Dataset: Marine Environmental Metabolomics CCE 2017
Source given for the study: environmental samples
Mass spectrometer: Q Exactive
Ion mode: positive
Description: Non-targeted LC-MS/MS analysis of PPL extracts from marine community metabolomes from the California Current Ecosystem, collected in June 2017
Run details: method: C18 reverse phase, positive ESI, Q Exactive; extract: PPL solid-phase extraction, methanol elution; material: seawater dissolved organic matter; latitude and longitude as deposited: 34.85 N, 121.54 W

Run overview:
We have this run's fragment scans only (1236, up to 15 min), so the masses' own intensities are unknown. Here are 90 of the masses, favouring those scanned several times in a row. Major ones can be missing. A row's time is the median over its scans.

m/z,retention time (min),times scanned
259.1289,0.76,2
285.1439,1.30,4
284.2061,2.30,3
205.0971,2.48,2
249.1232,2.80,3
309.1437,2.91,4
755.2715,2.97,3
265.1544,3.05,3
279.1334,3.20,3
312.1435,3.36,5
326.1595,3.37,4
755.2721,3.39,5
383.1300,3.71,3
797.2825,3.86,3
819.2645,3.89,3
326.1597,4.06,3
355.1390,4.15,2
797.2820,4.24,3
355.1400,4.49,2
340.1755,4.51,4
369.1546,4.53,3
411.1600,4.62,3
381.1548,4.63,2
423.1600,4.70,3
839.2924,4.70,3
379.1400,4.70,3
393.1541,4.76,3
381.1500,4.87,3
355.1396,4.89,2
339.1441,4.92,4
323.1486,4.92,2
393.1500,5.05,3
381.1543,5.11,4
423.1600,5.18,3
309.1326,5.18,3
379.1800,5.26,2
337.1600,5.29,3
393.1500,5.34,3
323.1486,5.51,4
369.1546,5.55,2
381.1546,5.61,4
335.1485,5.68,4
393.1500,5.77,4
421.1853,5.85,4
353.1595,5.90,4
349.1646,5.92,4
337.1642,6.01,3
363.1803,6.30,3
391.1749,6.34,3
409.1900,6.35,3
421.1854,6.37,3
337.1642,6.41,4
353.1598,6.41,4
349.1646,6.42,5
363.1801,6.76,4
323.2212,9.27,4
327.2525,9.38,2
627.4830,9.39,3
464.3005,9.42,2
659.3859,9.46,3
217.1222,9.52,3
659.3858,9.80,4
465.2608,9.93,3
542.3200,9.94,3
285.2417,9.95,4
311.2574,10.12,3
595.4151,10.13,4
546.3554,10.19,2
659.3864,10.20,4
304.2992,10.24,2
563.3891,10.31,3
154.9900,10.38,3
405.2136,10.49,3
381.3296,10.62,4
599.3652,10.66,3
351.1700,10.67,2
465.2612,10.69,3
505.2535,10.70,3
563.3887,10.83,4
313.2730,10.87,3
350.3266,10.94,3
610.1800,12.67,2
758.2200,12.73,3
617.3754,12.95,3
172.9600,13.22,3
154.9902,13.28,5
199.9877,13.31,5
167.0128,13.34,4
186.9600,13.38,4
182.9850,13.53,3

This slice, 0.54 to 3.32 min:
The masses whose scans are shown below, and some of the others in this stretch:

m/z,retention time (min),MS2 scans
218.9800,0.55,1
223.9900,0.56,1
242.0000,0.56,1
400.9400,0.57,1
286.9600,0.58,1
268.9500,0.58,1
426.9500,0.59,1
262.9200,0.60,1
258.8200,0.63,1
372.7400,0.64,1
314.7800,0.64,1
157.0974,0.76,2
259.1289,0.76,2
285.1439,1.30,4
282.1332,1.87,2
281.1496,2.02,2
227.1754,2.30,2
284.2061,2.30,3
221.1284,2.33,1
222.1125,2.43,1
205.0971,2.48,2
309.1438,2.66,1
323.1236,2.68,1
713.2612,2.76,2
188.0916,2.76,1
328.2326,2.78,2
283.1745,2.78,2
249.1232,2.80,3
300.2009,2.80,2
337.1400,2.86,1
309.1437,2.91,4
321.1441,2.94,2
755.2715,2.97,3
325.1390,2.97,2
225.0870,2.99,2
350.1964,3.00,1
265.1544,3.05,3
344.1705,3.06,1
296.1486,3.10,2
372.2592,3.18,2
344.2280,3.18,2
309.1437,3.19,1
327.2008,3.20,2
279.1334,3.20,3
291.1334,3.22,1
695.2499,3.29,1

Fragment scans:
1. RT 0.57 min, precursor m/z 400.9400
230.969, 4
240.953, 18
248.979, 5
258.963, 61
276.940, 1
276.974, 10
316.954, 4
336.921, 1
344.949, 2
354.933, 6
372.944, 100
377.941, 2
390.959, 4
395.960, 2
Reads as inorganic or metal-containing ion. (p = 0.80)

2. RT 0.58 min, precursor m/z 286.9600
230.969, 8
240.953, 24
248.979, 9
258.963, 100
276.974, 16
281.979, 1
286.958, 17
Reads as inorganic or metal-containing ion. (p = 0.80)

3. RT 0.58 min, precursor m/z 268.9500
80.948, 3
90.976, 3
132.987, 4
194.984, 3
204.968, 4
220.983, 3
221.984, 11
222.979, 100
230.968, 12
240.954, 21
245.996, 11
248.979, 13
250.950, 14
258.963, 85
Reads as inorganic or metal-containing ion. (p = 0.80)

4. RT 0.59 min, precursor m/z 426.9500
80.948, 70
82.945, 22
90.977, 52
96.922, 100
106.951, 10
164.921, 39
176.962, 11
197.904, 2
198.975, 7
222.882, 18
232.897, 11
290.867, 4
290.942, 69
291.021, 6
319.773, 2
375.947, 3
Reads as inorganic or metal-containing ion. (p = 0.80)

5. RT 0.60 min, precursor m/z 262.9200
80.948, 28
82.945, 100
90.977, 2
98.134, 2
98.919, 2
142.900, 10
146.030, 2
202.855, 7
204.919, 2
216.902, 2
Reads as inorganic or metal-containing ion. (p = 0.80)

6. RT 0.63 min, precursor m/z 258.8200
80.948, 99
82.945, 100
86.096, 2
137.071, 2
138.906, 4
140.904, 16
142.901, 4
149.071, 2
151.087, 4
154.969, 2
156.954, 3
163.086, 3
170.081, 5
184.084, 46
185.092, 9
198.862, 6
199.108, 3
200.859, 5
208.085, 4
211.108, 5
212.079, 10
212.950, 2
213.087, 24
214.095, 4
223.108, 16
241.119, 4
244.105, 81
Tentatively Hexachlorobutadiene, ClC(Cl)=C(Cl)C(Cl)=C(Cl)Cl (C4Cl6, [M+H]+).

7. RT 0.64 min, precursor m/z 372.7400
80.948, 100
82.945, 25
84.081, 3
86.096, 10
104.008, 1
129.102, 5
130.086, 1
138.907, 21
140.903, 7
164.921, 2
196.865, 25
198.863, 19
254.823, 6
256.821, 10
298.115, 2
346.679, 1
Reads as inorganic or metal-containing ion. (p = 0.80)

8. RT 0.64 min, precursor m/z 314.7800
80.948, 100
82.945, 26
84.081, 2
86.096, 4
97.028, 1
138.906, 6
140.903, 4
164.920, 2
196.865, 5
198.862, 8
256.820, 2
Reads as inorganic or metal-containing ion. (p = 0.80)

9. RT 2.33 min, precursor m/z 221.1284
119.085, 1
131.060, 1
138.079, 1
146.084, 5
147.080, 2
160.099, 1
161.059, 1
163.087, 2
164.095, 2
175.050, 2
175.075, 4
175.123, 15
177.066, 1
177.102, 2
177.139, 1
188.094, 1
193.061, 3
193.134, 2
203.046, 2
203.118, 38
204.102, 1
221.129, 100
Ion C12H17N2O2+, likely [M+H]+ of C12H16N2O2; structure open. (p = 0.76).
Annotated peaks:
  221.129 C12H17N2O2+ (precursor)
  203.118 C12H15N2O+
  193.134 C11H17N2O+
  177.102 C10H13N2O+
  175.123 C11H15N2+
  175.075 C11H11O2+
  163.087 C9H11N2O+
  147.080 C10H11O+
  146.084 C9H10N2+•

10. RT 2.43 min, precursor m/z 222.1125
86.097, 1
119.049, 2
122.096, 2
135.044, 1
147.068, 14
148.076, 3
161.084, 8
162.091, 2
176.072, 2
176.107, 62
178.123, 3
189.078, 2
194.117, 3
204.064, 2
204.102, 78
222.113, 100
Ion C12H16NO3+, likely [M+H]+ of C12H15NO3; structure open. (p = 0.92).
Annotated peaks:
  222.113 C12H16NO3+ (precursor)
  204.102 C12H14NO2+
  176.107 C11H14NO+
  161.084 C10H11NO+•
  148.076 C9H10NO+
  147.068 C9H9NO+•

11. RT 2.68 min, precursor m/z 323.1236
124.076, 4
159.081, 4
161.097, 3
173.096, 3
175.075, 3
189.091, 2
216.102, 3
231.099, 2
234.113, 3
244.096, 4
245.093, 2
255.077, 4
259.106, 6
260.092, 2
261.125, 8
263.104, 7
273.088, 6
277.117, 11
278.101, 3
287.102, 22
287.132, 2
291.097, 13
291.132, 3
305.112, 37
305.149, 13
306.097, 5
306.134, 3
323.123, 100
Composition C15H19N2O6+; not identified further. (p = 0.99).
Annotated peaks:
  323.123 C15H19N2O6+ (precursor)
  306.097 C15H16NO6+
  305.112 C15H17N2O5+
  291.097 C14H15N2O5+
  287.102 C15H15N2O4+
  273.088 C14H13N2O4+
  261.125 C14H17N2O3+
  260.092 C14H14NO4+
  259.106 C11H17NO6+•
  255.077 C14H11N2O3+
  245.093 C13H13N2O3+
  244.096 C14H14NO3+
  234.113 C13H16NO3+
  231.099 C9H15N2O5+
  216.102 C13H14NO2+
  189.091 C12H13O2+
  175.075 C11H11O2+
  173.096 C12H13O+
  161.097 C11H13O+
  159.081 C11H11O+
  124.076 C7H10NO+

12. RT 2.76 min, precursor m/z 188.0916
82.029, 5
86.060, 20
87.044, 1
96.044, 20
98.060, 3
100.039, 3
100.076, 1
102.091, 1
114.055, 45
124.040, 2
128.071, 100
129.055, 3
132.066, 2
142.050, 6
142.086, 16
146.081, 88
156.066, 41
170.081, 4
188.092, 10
Ion C8H14NO4+, likely [M+H]+ of C8H13NO4; structure open. (p = 0.89).
Ranked candidates for C8H13NO4 [M+H]+:
  methyl (2S,4R)-1-acetyl-4-hydroxypyrrolidine-2-carboxylate, COC(=O)C1CC(O)CN1C(C)=O, p=9%
  methyl (Z)-2-acetamido-4-methoxybut-2-enoate, COCC=C(NC(C)=O)C(=O)OC, p=6%
  not listed, p=85%
Annotated peaks:
  188.092 C8H14NO4+ (precursor)
  156.066 C7H10NO3+
  146.081 C6H12NO3+
  142.086 C7H12NO2+
  142.050 C6H8NO3+
  128.071 C6H10NO2+
  114.055 C5H8NO2+
  96.044 C5H6NO+
  86.060 C4H8NO+
  82.029 C4H4NO+

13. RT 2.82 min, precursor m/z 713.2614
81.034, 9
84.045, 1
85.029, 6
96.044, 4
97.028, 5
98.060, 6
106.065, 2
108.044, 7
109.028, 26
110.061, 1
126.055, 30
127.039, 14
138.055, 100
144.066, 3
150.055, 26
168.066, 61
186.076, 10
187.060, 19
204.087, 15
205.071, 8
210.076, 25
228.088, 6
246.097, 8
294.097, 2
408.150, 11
Ion formula probably C28H45N2O19+. (p = 0.54).
Annotated peaks:
  408.150 C16H26NO11+
  246.097 C10H16NO6+
  210.076 C10H12NO4+
  205.071 C8H13O6+
  204.087 C8H14NO5+
  187.060 C8H11O5+
  186.076 C8H12NO4+
  168.066 C8H10NO3+
  150.055 C8H8NO2+
  138.055 C7H8NO2+
  127.039 C6H7O3+
  126.055 C6H8NO2+
  109.028 C6H5O2+
  108.044 C6H6NO+
  98.060 C5H8NO+
  97.028 C5H5O2+
  96.044 C5H6NO+
  85.029 C4H5O2+
  81.034 C5H5O+

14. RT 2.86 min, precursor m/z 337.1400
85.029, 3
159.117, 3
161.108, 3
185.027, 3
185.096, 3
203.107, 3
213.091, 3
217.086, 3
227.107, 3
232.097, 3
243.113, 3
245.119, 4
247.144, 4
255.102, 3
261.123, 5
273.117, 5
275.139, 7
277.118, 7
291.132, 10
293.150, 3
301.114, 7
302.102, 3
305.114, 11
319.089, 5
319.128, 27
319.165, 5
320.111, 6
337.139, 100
Composition C16H21N2O6+; not identified further. (p = 1.00).
Annotated peaks:
  337.139 C16H21N2O6+ (precursor)
  319.128 C16H19N2O5+
  305.114 C15H17N2O5+
  302.102 C16H16NO5+
  293.150 C15H21N2O4+
  277.118 C14H17N2O4+
  275.139 C15H19N2O3+
  261.123 C14H17N2O3+
  247.144 C14H19N2O2+
  243.113 C14H15N2O2+
  232.097 C13H14NO3+
  227.107 C15H15O2+
  217.086 C13H13O3+
  213.091 C14H13O2+
  203.107 C13H15O2+
  185.096 C13H13O+
  161.108 C10H13N2+
  159.117 C12H15+
  85.029 C4H5O2+

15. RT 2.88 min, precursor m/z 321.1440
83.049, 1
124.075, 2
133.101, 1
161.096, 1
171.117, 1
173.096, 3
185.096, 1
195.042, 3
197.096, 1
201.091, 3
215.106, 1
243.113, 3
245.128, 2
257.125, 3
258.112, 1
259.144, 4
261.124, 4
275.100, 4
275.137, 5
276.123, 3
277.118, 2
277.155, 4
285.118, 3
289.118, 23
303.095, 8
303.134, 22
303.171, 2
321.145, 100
Composition C16H21N2O5+; not identified further. (p = 1.00).
Annotated peaks:
  321.145 C16H21N2O5+ (precursor)
  303.134 C16H19N2O4+
  289.118 C15H17N2O4+
  277.155 C15H21N2O3+
  277.118 C14H17N2O4+
  276.123 C15H18NO4+
  261.124 C14H17N2O3+
  259.144 C15H19N2O2+
  258.112 C15H16NO3+
  257.125 C12H19NO5+•
  245.128 C14H17N2O2+
  243.113 C14H15N2O2+
  201.091 C13H13O2+
  197.096 C14H13O+
  185.096 C13H13O+
  173.096 C12H13O+
  171.117 C13H15+
  161.096 C11H13O+
  133.101 C10H13+
  124.075 C7H10NO+
  83.049 C5H7O+

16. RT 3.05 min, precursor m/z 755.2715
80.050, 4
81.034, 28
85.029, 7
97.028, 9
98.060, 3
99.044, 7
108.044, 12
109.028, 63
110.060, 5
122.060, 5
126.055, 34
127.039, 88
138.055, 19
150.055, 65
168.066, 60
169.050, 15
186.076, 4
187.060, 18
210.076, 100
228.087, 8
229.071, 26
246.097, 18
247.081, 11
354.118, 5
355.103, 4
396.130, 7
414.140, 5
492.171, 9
Ion formula probably C30H47N2O20+. (p = 0.55).
Annotated peaks:
  492.171 C20H30NO13+
  414.140 C18H24NO10+
  396.130 C18H22NO9+
  354.118 C16H20NO8+
  247.081 C10H15O7+
  246.097 C10H16NO6+
  229.071 C10H13O6+
  228.087 C10H14NO5+
  210.076 C10H12NO4+
  187.060 C8H11O5+
  169.050 C8H9O4+
  168.066 C8H10NO3+
  150.055 C8H8NO2+
  138.055 C7H8NO2+
  127.039 C6H7O3+
  126.055 C6H8NO2+
  122.060 C7H8NO+
  110.060 C6H8NO+
  109.028 C6H5O2+
  108.044 C6H6NO+
  99.044 C5H7O2+
  97.028 C5H5O2+
  85.029 C4H5O2+
  81.034 C5H5O+

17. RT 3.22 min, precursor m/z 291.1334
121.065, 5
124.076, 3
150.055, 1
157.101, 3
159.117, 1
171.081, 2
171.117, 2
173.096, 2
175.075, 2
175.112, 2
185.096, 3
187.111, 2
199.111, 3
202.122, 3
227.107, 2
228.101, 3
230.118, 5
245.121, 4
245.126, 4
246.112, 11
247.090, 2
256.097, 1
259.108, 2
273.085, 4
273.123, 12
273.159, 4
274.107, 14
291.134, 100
Composition C15H19N2O4+; not identified further. (p = 0.98).
Annotated peaks:
  291.134 C15H19N2O4+ (precursor)
  274.107 C15H16NO4+
  273.123 C15H17N2O3+
  259.108 C14H15N2O3+
  256.097 C15H14NO3+
  246.112 C14H16NO3+
  230.118 C14H16NO2+
  228.101 C14H14NO2+
  202.122 C13H16NO+
  199.111 C14H15O+
  187.111 C13H15O+
  185.096 C13H13O+
  175.112 C12H15O+
  175.075 C11H11O2+
  173.096 C12H13O+
  171.117 C13H15+
  171.081 C12H11O+
  159.117 C12H15+
  157.101 C12H13+
  150.055 C8H8NO2+
  124.076 C7H10NO+
  121.065 C8H9O+

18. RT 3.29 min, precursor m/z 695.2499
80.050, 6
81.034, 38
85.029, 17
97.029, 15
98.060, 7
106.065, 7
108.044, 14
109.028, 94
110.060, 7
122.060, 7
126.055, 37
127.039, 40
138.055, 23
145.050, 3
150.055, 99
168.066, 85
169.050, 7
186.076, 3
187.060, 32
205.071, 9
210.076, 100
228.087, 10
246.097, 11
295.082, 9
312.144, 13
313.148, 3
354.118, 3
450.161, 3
Composition C28H43N2O18+; not identified further. (p = 0.99). Class: Organooxygen compounds.
Annotated peaks:
  312.144 C15H22NO6+
  295.082 C14H15O7+
  246.097 C10H16NO6+
  228.087 C10H14NO5+
  210.076 C10H12NO4+
  205.071 C8H13O6+
  187.060 C8H11O5+
  169.050 C8H9O4+
  168.066 C8H10NO3+
  150.055 C8H8NO2+
  138.055 C7H8NO2+
  127.039 C6H7O3+
  126.055 C6H8NO2+
  122.060 C7H8NO+
  110.060 C6H8NO+
  109.028 C6H5O2+
  108.044 C6H6NO+
  106.065 C7H8N+
  98.060 C5H8NO+
  97.029 C5H5O2+
  85.029 C4H5O2+
  81.034 C5H5O+
  80.050 C5H6N+

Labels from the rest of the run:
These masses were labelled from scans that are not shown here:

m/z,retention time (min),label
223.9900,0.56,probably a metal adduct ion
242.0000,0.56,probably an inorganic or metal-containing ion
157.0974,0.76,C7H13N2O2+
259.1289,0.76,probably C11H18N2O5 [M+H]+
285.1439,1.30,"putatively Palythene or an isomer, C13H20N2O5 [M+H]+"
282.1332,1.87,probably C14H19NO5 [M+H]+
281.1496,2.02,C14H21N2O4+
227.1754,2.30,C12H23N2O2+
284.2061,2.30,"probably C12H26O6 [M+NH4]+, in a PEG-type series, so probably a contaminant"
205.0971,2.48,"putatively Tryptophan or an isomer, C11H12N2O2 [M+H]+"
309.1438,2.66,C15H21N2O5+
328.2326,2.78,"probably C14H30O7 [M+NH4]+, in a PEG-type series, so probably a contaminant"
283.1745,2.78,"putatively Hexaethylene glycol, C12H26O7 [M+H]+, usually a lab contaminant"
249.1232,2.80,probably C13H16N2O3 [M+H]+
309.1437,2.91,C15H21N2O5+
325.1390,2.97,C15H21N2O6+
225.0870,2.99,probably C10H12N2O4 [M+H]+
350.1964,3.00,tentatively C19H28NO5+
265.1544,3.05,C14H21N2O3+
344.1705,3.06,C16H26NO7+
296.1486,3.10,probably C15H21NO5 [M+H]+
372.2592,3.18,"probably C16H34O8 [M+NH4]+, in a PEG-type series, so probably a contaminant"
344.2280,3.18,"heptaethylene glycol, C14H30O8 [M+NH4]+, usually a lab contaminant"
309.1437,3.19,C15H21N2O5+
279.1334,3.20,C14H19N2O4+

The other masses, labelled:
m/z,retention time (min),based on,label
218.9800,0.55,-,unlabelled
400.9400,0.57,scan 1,probably an inorganic or metal-containing ion
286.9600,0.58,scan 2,probably an inorganic or metal-containing ion
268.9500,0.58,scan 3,probably an inorganic or metal-containing ion
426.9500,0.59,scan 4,probably an inorganic or metal-containing ion
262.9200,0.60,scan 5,probably an inorganic or metal-containing ion
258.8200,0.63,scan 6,"tentatively Hexachlorobutadiene, C4Cl6 [M+H]+"
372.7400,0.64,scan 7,probably an inorganic or metal-containing ion
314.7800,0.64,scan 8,probably an inorganic or metal-containing ion
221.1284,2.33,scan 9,probably C12H16N2O2 [M+H]+
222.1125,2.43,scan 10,probably C12H15NO3 [M+H]+
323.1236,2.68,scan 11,C15H19N2O6+
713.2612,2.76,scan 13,tentatively C28H45N2O19+
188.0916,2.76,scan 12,probably C8H13NO4 [M+H]+
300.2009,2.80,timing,"probably [M+NH4]+ of the molecule that gives 283.1745 (putatively Hexaethylene glycol), usually a lab contaminant"
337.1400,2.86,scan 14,C16H21N2O6+
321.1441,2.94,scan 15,C16H21N2O5+
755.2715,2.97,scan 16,tentatively C30H47N2O20+
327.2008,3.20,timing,"probably [M+H]+ of the molecule that gives 344.2280 (heptaethylene glycol), usually a lab contaminant"
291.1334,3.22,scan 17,C15H19N2O4+
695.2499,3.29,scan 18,C28H43N2O18+

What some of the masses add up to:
- At 2.78 min, 2 masses probably come from one molecule, putatively Hexaethylene glycol (C12H26O7), usually a lab contaminant: 283.1745 [M+H]+ and 300.2009 [M+NH4]+.
- At 3.18 min, 2 masses probably come from one molecule, heptaethylene glycol (C14H30O8), usually a lab contaminant: 344.2280 [M+NH4]+ and 327.2008 [M+H]+.